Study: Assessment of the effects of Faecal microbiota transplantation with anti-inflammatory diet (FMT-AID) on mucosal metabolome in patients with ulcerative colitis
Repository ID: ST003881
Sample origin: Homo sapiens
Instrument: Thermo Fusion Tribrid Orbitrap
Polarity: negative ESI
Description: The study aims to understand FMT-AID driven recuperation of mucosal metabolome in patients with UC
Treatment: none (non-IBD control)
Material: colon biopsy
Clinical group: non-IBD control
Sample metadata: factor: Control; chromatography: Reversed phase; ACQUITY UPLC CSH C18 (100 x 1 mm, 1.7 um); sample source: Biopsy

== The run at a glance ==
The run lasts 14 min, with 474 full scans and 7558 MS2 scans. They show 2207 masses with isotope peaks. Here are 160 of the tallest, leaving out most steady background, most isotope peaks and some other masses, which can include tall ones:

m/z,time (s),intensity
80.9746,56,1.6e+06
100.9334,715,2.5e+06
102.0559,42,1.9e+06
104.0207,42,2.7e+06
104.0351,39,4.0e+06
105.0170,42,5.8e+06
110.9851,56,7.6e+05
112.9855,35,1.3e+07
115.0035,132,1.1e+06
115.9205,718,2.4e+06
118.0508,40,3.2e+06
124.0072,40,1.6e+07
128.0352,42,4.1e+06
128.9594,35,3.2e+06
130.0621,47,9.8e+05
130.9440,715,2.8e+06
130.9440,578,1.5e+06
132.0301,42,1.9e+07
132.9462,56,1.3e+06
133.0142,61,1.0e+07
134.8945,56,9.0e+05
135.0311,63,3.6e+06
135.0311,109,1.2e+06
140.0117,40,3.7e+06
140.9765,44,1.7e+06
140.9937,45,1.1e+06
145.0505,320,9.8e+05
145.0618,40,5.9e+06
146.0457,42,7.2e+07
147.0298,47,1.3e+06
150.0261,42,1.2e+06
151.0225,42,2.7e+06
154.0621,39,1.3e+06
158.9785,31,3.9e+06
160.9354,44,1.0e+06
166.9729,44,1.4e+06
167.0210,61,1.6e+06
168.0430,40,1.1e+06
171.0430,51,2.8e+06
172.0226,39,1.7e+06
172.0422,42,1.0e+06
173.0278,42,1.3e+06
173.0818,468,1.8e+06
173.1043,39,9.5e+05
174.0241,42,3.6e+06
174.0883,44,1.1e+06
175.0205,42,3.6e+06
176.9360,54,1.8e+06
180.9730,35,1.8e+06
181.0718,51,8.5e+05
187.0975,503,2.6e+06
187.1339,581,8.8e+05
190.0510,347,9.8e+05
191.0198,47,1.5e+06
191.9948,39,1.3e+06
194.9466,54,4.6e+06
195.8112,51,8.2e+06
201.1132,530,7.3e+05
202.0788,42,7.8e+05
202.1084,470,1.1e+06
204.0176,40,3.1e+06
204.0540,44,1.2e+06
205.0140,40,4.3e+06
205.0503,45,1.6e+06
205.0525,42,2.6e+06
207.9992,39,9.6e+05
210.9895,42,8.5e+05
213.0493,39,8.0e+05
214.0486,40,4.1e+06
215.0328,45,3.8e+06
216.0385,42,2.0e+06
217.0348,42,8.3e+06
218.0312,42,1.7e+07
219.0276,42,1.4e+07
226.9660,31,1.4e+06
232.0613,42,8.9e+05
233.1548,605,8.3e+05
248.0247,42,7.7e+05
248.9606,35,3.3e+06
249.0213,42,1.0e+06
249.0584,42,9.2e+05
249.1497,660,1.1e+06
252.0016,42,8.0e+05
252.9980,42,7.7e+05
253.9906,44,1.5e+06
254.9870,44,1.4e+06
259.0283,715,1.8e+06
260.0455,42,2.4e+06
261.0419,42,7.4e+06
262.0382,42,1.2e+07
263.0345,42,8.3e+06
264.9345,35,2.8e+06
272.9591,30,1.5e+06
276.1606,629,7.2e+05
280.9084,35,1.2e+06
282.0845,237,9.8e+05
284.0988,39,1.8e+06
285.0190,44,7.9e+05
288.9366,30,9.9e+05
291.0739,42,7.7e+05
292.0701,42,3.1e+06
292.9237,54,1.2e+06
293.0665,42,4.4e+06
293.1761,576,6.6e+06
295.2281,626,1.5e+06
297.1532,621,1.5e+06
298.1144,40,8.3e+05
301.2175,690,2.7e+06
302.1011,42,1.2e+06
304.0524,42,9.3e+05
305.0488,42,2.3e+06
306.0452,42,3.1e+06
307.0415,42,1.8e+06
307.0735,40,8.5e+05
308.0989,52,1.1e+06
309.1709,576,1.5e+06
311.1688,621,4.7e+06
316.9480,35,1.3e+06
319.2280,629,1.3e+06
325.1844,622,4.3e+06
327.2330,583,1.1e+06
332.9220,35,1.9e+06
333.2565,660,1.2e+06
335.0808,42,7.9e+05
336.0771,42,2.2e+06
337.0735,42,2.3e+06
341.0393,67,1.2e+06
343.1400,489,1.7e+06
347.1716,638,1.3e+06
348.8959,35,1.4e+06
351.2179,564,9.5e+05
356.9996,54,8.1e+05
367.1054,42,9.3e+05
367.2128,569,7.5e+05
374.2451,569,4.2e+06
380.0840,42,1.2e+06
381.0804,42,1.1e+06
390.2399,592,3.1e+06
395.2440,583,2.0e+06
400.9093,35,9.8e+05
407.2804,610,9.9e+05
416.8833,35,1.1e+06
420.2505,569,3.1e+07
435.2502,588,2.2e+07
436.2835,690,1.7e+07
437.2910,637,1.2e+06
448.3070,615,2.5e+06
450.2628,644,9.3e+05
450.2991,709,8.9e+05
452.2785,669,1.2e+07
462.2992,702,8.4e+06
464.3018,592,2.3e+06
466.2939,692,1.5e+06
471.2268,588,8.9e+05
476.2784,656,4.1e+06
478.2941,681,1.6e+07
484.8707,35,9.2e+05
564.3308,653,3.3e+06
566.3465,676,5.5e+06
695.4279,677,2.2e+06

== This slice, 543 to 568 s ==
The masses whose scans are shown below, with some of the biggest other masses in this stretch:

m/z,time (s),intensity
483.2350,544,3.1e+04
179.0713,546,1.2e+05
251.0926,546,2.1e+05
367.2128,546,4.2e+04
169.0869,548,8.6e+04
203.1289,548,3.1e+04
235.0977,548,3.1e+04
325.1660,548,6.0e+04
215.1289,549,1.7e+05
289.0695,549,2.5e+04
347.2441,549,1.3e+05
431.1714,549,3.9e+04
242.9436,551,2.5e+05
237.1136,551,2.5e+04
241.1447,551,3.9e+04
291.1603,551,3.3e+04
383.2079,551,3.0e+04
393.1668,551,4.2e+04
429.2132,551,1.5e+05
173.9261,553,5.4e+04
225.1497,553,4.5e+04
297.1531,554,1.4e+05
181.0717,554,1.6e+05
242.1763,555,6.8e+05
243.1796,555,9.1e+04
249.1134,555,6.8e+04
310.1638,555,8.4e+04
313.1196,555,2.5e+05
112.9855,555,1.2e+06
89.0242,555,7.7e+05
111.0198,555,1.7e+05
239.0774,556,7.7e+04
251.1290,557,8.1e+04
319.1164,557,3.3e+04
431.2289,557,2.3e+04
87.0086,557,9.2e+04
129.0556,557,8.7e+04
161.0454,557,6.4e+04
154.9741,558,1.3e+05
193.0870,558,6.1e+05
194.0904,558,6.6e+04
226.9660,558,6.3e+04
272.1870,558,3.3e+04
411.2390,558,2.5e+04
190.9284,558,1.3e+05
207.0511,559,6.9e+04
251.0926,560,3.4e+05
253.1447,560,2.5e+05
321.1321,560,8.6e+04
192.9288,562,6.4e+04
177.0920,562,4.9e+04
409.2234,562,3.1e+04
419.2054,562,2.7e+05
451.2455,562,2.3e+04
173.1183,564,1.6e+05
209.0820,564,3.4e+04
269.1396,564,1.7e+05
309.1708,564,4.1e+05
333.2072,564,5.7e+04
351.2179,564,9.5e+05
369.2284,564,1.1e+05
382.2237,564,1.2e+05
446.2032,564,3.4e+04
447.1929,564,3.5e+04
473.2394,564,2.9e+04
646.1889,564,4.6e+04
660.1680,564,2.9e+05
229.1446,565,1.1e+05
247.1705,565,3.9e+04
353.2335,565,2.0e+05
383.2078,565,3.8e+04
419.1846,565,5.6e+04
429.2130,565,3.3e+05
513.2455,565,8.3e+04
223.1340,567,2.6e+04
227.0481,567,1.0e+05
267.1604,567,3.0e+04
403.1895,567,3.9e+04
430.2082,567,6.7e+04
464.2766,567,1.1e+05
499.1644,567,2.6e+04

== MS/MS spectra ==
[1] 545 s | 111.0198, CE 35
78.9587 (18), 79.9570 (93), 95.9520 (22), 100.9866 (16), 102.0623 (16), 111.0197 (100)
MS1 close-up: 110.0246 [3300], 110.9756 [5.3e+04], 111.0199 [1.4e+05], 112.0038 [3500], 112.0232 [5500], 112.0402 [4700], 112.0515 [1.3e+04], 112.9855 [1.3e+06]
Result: Likely inorganic or metal-containing ion. Confidence 0.65.

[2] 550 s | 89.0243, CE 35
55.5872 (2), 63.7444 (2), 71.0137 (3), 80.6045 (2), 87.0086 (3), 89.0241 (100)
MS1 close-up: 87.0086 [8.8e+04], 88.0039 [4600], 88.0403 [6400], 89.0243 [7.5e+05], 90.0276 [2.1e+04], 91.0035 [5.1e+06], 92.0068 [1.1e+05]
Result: C3H5O3-; most likely C3H6O3 as [M-H]-. No structure assigned.

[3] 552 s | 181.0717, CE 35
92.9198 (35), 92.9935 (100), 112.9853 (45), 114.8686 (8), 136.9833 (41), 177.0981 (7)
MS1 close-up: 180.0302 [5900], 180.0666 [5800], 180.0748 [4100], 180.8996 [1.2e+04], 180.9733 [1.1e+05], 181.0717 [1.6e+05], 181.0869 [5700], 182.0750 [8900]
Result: Tentative composition C6H13O6-. Some main peaks are unassigned, so the spectrum may be mixed.

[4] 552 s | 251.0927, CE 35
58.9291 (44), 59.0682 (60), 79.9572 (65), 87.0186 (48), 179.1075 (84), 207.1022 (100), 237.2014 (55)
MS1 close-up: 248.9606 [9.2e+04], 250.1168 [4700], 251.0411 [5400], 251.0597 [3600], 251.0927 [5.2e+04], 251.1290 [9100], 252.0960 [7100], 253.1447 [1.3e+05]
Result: Ion formula C13H15O5-; adduct and structure open. Some main peaks are unassigned, so the spectrum may be mixed.

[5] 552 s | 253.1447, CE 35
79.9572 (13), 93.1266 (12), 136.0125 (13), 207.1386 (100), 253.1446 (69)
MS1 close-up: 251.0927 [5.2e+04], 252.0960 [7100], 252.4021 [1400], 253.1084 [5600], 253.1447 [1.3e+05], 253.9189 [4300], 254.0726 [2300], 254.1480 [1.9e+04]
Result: Ion formula C14H21O4-; adduct and structure open. Confidence 0.96.
Peaks:
- 207.1386 C13H19O2- (CH2O2 lost)
- 253.1446 C14H21O4- (precursor)

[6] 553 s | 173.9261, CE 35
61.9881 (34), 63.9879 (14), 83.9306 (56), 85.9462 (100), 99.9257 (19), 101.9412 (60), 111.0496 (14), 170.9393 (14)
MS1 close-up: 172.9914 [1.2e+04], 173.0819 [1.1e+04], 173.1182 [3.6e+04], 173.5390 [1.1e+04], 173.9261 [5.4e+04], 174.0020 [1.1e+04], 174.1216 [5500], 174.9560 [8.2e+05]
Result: Likely inorganic or metal-containing ion. Confidence 0.80.

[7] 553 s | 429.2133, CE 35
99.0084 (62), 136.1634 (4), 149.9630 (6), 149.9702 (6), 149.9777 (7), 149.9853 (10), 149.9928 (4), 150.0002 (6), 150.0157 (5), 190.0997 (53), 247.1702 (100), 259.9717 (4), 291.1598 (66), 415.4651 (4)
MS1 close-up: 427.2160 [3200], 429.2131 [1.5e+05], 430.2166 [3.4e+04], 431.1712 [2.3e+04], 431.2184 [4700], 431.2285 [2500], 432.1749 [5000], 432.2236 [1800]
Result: Tentative composition C21H33O9-. Confidence 0.83.
Peaks:
- 99.0084 C4H3O3-
- 190.0997 C12H14O2-•
- 247.1702 C16H23O2-
- 291.1598 C17H23O4-

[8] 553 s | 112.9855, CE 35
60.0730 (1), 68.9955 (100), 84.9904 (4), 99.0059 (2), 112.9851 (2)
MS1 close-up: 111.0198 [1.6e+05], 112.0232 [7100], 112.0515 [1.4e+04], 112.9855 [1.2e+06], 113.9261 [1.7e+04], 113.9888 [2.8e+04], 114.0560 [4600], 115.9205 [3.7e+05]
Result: [M-H]- of C2HF3O2, probably Trifluoroacetic acid, O=C(O)C(F)(F)F. Confidence 0.81.
Peaks:
- 68.9955 CF3- (CO2 lost)
- 84.9904 CF3O- (CO lost)
- 112.9851 C2F3O2- (precursor)
Chance of each structure for C2HF3O2 [M-H]-:
- Trifluoroacetic acid, O=C(O)C(F)(F)F: 0.81
- something else: 0.19

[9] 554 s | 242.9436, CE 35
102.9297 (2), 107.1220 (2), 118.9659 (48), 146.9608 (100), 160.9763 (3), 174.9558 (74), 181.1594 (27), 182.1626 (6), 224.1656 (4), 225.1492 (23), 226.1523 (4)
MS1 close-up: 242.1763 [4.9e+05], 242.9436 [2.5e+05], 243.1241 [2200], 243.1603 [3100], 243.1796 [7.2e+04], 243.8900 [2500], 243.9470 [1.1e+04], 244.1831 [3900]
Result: Likely inorganic or metal-containing ion. A better scan would help confirm this. Confidence 0.78.

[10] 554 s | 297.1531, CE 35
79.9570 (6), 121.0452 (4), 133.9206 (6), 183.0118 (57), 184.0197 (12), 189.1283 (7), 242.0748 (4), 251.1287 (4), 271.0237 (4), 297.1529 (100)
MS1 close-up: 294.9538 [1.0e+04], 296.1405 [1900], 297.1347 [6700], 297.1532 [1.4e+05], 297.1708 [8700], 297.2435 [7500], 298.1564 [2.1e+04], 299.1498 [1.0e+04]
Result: C16H25O3S-; most likely C16H26O3S as [M-H]-. No structure assigned. Confidence 0.97.
Peaks:
- 183.0118 C8H7O3S-
- 184.0197 C8H8O3S-•
- 189.1283 C13H17O-
- 297.1529 C16H25O3S- (precursor)
Chance of each structure for C16H26O3S [M-H]-:
- 4-decan-3-ylbenzenesulfonic acid, CCCCCCCC(CC)c1ccc(S(=O)(=O)O)cc1: 0.04
- C10-LAS, CCCCCCC(CCC)c1ccc(S(=O)(=O)O)cc1: 0.04
- 4-decan-2-ylbenzenesulfonic acid, CCCCCCCCC(C)c1ccc(S(=O)(=O)O)cc1: 0.03
- something else: 0.89

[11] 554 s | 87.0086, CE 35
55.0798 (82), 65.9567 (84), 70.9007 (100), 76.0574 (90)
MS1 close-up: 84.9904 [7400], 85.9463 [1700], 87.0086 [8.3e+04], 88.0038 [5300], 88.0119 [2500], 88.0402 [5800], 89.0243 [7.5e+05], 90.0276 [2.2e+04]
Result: Ion formula C3H3O3-; adduct and structure open. May be an in-source fragment. Some main peaks are unassigned, so the spectrum may be mixed.

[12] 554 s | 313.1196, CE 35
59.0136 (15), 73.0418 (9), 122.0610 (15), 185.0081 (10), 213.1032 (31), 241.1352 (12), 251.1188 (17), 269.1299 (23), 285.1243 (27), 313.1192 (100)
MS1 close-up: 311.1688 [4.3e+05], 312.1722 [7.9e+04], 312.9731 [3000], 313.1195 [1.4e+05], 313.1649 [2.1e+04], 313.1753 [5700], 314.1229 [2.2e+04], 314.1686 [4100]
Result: C17H17N2O4-; most likely C17H18N2O4 as [M-H]-. No structure assigned. Confidence 0.82.
Peaks:
- 59.0136 C2H3O2-
- 122.0610 C7H8NO-
- 213.1032 C13H13N2O-
- 251.1188 C16H15N2O- (CH2O3 lost)
- 285.1243 C16H17N2O3- (CO lost)
- 313.1192 C17H17N2O4- (precursor)

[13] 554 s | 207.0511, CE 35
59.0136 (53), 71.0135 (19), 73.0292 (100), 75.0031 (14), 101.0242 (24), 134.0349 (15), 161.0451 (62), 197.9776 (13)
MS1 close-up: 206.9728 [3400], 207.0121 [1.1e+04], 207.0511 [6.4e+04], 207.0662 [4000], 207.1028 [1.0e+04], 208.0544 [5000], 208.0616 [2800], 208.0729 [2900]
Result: Ion formula C7H11O7-; adduct and structure open. Confidence 1.00.
Peaks:
- 59.0136 C2H3O2-
- 71.0135 C3H3O2-
- 73.0292 C3H5O2-
- 101.0242 C4H5O3-
- 161.0451 C6H9O5- (CH2O2 lost)

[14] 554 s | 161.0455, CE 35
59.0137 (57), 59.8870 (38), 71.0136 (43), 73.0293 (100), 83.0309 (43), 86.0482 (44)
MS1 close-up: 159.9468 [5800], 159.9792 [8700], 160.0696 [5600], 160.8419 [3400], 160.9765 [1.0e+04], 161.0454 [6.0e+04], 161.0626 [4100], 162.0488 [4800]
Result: Ion formula C6H9O5-; adduct and structure open. Confidence 0.99.
Peaks:
- 59.0137 C2H3O2-
- 71.0136 C3H3O2- (C3H6O3 lost)
- 73.0293 C3H5O2- (C3H4O3 lost)

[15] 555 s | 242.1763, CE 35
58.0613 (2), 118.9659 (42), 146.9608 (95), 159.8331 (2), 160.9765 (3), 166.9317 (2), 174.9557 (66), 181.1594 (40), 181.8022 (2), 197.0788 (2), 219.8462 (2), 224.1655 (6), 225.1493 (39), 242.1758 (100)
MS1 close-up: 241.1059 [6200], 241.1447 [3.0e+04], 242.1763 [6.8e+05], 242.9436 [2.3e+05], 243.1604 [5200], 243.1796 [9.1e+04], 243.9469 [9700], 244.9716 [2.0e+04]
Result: C13H24NO3-; most likely C13H25NO3 as [M-H]-. No structure assigned. Some main peaks are unassigned, so the spectrum may be mixed.

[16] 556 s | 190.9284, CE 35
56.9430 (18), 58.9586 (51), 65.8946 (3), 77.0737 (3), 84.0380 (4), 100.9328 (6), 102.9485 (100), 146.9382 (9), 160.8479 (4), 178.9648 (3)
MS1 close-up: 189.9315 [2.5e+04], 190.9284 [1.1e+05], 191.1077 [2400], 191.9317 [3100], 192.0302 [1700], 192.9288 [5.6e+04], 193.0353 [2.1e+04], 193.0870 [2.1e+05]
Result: Likely inorganic or metal-containing ion. Confidence 0.80.

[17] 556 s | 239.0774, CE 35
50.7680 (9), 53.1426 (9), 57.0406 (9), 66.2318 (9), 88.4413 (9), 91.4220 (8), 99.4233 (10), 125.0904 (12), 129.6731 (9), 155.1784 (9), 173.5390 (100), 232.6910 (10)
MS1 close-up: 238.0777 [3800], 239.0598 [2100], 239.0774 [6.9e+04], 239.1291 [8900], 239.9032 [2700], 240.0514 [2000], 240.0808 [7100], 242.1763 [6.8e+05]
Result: Ion formula C8H15O8-; adduct and structure open. A better scan would help confirm this. Some main peaks are unassigned, so the spectrum may be mixed.

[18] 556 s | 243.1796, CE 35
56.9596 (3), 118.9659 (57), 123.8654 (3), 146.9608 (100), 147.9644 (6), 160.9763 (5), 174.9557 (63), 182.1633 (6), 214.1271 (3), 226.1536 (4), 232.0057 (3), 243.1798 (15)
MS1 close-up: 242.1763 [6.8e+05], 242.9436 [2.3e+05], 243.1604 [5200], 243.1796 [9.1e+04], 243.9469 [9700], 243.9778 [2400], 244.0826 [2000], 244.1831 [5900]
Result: Ion formula C13H24NO3-; adduct and structure open. What was isolated is the M+1 isotope of that ion. The spectrum may be mixed.

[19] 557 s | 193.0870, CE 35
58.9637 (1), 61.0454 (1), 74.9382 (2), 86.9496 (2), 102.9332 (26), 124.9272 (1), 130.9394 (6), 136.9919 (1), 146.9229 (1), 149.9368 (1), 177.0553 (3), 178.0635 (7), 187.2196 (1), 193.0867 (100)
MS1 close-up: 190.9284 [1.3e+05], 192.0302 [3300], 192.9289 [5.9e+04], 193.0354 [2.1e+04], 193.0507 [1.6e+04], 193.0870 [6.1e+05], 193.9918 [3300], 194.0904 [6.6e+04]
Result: Tentative composition C11H13O3-.

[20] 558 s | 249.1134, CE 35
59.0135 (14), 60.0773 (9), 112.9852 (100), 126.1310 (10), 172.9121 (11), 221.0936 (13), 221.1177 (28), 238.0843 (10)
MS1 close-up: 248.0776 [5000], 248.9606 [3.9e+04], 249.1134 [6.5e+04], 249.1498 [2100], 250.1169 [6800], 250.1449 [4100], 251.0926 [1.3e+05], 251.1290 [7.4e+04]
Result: Ion formula C14H17O4-; adduct and structure open. Some main peaks are unassigned, so the spectrum may be mixed.

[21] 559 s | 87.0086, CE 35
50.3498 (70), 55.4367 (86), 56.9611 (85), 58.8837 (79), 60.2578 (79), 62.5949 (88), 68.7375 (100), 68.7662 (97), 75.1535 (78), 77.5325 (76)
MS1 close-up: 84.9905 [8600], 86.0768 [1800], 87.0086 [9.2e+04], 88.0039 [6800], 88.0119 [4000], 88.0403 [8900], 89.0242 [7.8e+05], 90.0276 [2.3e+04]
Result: Ion formula C3H3O3-; adduct and structure open. May be an in-source fragment. Some main peaks are unassigned, so the spectrum may be mixed.

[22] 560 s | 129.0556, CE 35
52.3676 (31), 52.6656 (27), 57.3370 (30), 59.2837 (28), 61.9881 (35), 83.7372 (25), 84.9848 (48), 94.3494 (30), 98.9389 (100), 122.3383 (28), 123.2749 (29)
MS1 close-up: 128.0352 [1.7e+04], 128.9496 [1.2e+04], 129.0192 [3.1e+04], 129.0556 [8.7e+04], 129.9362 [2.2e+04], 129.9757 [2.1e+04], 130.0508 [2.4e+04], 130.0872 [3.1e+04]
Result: Tentative composition C6H9O3-. Some main peaks are unassigned, so the spectrum may be mixed.

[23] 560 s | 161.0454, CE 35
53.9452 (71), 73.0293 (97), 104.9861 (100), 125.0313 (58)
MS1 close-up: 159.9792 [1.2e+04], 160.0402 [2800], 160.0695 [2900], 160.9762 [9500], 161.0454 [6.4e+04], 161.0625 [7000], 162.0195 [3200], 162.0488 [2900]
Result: Tentative composition C6H9O5-. Some main peaks are unassigned, so the spectrum may be mixed.

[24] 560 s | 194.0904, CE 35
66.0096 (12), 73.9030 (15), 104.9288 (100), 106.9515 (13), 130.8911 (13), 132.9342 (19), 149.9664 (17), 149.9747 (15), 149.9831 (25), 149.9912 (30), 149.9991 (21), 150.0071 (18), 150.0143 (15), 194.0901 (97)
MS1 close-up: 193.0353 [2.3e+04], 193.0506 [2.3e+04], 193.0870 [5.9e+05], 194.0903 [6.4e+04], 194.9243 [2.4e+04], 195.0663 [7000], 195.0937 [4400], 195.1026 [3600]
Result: Tentative composition C11H13O3-. What was isolated is the M+1 isotope of that ion.

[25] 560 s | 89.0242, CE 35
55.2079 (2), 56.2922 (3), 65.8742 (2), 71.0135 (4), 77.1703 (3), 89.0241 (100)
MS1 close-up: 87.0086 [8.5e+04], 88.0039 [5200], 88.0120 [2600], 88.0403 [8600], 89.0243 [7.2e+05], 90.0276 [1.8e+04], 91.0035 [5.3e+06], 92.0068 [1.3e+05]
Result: Ion formula C3H5O3-; adduct and structure open. A better scan would help confirm this.

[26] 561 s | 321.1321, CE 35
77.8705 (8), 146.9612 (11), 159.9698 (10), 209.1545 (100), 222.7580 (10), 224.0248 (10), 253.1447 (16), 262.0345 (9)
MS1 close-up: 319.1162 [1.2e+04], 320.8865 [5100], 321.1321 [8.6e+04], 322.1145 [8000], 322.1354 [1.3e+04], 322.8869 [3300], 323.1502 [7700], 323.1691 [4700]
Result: C15H22NaO6-; most likely C14H22O4 as [M-H+HCOONa]-. No structure assigned. This ion alone may not settle the call. Confidence 0.89.
Peaks:
- 209.1545 C13H21O2-
- 253.1447 C14H21O4- (CHNaO2 lost)

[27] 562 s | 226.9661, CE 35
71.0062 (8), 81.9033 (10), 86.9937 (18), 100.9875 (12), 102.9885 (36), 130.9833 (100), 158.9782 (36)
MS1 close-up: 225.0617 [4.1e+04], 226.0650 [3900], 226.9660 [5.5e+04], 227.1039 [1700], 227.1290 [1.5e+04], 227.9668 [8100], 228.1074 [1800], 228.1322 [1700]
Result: Likely inorganic or metal-containing ion. A better scan would help confirm this. Confidence 0.78.

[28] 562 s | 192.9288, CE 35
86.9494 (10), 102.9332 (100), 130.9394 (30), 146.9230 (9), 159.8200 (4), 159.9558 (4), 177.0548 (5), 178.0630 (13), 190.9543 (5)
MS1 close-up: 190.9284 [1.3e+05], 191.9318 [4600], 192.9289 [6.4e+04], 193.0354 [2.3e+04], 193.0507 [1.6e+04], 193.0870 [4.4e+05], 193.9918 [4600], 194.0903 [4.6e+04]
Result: Likely inorganic or metal-containing ion. Confidence 0.80. The spectrum may be mixed.

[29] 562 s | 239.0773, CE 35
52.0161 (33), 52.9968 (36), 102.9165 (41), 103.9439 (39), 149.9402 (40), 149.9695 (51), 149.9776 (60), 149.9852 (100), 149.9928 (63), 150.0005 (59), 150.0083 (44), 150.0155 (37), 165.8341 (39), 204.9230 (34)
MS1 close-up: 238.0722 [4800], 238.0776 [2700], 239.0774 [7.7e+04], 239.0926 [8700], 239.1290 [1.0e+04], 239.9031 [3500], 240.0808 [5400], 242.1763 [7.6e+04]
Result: Ion formula C8H15O8-; adduct and structure open. A better scan would help confirm this. Some main peaks are unassigned, so the spectrum may be mixed.

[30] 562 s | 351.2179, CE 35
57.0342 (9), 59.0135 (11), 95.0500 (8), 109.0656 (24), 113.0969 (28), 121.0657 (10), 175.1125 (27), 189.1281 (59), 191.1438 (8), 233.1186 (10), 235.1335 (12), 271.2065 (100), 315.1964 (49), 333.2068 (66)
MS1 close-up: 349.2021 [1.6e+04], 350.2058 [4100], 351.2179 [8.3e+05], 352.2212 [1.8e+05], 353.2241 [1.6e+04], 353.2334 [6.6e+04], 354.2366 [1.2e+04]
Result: [M-H]-, C20H32O5, CCCCCC(O)C=CC1C(O)CC(=O)C1CC=CCCCC(=O)O, Prostaglandin E2 [level 2] The isomer prostaglandin h2 (CCCCCC(O)C=CC1C2CC(OO2)C1CC=CCCCC(=O)O) fits about as well.
Peaks:
- 57.0342 C3H5O-
- 59.0135 C2H3O2-
- 95.0500 C6H7O-
- 109.0656 C7H9O-
- 113.0969 C7H13O-
- 121.0657 C8H9O-
- 175.1125 C12H15O-
- 189.1281 C13H17O-
- 191.1438 C13H19O-
- 233.1186 C14H17O3-
- 235.1335 C14H19O3-
- 271.2065 C19H27O- (CH4O4 lost)
- 315.1964 C20H27O3- (2 H2O lost)
- 333.2068 C20H29O4- (H2O lost)

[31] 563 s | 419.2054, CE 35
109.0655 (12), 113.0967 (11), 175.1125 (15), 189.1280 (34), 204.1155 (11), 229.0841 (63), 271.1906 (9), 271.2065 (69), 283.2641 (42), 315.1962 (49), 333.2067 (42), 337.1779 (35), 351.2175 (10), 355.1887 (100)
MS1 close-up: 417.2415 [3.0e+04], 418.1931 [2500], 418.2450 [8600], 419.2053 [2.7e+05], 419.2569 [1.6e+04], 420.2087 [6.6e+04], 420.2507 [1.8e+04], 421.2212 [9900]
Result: Appears at about the same time as scan 30, and together they fit one molecule, C20H32O5, as [M-H]- there and [M-H+HCOONa]- here. The ion is then C21H32NaO7-.
Peaks:
- 109.0655 C7H9O-
- 113.0967 C7H13O-
- 175.1125 C12H15O-
- 189.1280 C13H17O-
- 204.1155 C13H16O2-•
- 229.0841 C12H14NaO3-
- 271.1906 C15H27O4-
- 271.2065 C19H27O-
- 315.1962 C20H27O3-
- 333.2067 C20H29O4- (CH3NaO3 lost)
- 351.2175 C20H31O5- (CHNaO2 lost)
- 355.1887 C20H28NaO4- (CH2O2 + H2O lost)

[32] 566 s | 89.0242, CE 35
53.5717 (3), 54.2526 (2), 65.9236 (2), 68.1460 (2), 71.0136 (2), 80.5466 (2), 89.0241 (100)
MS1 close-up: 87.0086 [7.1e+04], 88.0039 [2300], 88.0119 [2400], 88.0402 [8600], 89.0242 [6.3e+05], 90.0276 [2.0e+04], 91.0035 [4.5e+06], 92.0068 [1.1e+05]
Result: C3H5O3-; most likely C3H6O3 as [M-H]-. No structure assigned.

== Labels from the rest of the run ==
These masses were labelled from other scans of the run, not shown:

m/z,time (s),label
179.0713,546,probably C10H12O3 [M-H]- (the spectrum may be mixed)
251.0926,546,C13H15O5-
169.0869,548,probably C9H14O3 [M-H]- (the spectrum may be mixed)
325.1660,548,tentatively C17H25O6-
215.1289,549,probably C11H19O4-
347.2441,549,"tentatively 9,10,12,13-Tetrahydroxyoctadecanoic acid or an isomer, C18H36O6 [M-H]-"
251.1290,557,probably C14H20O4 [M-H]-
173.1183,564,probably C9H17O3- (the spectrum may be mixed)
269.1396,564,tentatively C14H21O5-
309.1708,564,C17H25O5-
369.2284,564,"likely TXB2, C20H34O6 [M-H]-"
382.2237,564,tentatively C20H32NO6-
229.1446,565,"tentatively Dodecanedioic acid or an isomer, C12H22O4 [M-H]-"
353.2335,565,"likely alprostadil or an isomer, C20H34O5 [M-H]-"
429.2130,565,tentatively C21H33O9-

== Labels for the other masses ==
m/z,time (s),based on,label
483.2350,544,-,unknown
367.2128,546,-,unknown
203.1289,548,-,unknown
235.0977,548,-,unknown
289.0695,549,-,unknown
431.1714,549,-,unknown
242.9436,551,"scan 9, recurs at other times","probably an inorganic or metal-containing ion (perhaps background, or a peak's tail)"
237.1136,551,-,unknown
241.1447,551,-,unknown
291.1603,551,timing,probably an in-source fragment of the molecule that gives 429.2132 (tentatively C21H33O9-)
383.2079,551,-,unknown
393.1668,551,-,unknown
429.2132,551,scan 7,tentatively C21H33O9-
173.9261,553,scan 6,probably an inorganic or metal-containing ion
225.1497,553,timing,probably an in-source fragment of the molecule that gives 242.1763 (C13H25NO3)
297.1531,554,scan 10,probably C16H26O3S [M-H]-
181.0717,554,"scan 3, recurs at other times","tentatively C6H13O6- (the spectrum may be mixed) (perhaps background, or a peak's tail)"
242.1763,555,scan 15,probably C13H25NO3 [M-H]- (the spectrum may be mixed)
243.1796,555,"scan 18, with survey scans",probably an isotope peak of 242.1763
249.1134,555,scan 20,probably C14H17O4- (the spectrum may be mixed)
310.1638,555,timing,probably [M-H+HCOONa]- of the molecule that gives 242.1763 (C13H25NO3)
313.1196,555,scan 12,probably C17H18N2O4 [M-H]-
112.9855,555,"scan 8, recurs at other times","likely Trifluoroacetic acid, C2HF3O2 [M-H]-, usually a lab contaminant (perhaps background, or a peak's tail)"
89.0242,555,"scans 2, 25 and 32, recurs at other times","probably C3H6O3 [M-H]- (perhaps background, or a peak's tail)"
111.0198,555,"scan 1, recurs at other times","probably an inorganic or metal-containing ion (perhaps background, or a peak's tail)"
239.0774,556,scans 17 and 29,probably C8H15O8- (the spectrum may be mixed)
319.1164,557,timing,probably [M-H+HCOONa]- of the molecule that gives 251.1290 (C14H20O4)
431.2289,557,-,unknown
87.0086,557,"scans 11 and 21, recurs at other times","probably C3H3O3- (the spectrum may be mixed) (perhaps background, or a peak's tail)"
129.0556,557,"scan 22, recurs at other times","tentatively C6H9O3- (the spectrum may be mixed) (perhaps background, or a peak's tail)"
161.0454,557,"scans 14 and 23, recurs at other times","C6H9O5- (perhaps background, or a peak's tail)"
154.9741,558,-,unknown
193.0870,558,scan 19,tentatively C11H13O3-
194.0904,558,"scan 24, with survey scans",probably an isotope peak of 193.0870
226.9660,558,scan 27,probably an inorganic or metal-containing ion
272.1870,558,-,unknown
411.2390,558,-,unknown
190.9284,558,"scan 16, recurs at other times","probably an inorganic or metal-containing ion (perhaps background, or a peak's tail)"
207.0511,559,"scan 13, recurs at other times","C7H11O7- (perhaps background, or a peak's tail)"
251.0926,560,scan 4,probably C13H15O5- (the spectrum may be mixed)
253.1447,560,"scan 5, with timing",probably [M-H]- of the molecule that gives 321.1321 (C14H22O4)
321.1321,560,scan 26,probably C14H22O4 [M-H+HCOONa]-
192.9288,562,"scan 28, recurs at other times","probably an inorganic or metal-containing ion (perhaps background, or a peak's tail)"
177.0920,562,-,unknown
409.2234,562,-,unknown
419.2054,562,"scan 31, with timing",probably [M-H+HCOONa]- of the molecule that gives 351.2179 (putatively Prostaglandin E2 or an isomer)
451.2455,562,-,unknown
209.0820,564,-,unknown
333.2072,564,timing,probably [M-H-H2O]- of the molecule that gives 351.2179 (putatively Prostaglandin E2 or an isomer)
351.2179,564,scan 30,"putatively Prostaglandin E2 or an isomer, C20H32O5 [M-H]-"
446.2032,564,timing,probably [M+NO3]- of the molecule that gives 429.2130 (tentatively C20H32O7)
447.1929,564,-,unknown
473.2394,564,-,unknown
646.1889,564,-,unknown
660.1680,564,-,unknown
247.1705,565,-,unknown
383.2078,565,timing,probably [M-H]- of the molecule that gives 429.2130 (tentatively C20H32O7)
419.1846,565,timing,probably [M+Cl]- of the molecule that gives 429.2130 (tentatively C20H32O7)
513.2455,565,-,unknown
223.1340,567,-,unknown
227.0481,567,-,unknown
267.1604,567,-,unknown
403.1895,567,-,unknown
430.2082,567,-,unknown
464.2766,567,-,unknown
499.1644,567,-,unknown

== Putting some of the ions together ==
- At 555 s, 3 masses probably come from one molecule, C13H25NO3: 242.1763 [M-H]-, 310.1638 [M-H+HCOONa]- and 225.1497 fragment.
- At 557 s, 2 masses probably come from one molecule, C14H20O4: 251.1290 [M-H]- and 319.1164 [M-H+HCOONa]-.
- At 560 s, 2 masses probably come from one molecule, C14H22O4: 321.1321 [M-H+HCOONa]- and 253.1447 [M-H]-.
- At 564 s, 3 masses probably come from one molecule, putatively Prostaglandin E2 or an isomer (C20H32O5): 351.2179 [M-H]-, 419.2054 [M-H+HCOONa]- and 333.2072 [M-H-H2O]-.
- At 565 s, 4 masses probably come from one molecule, C20H32O7: 429.2130 [M+HCOO]-, 383.2078 [M-H]-, 419.1846 [M+Cl]- and 446.2032 [M+NO3]-.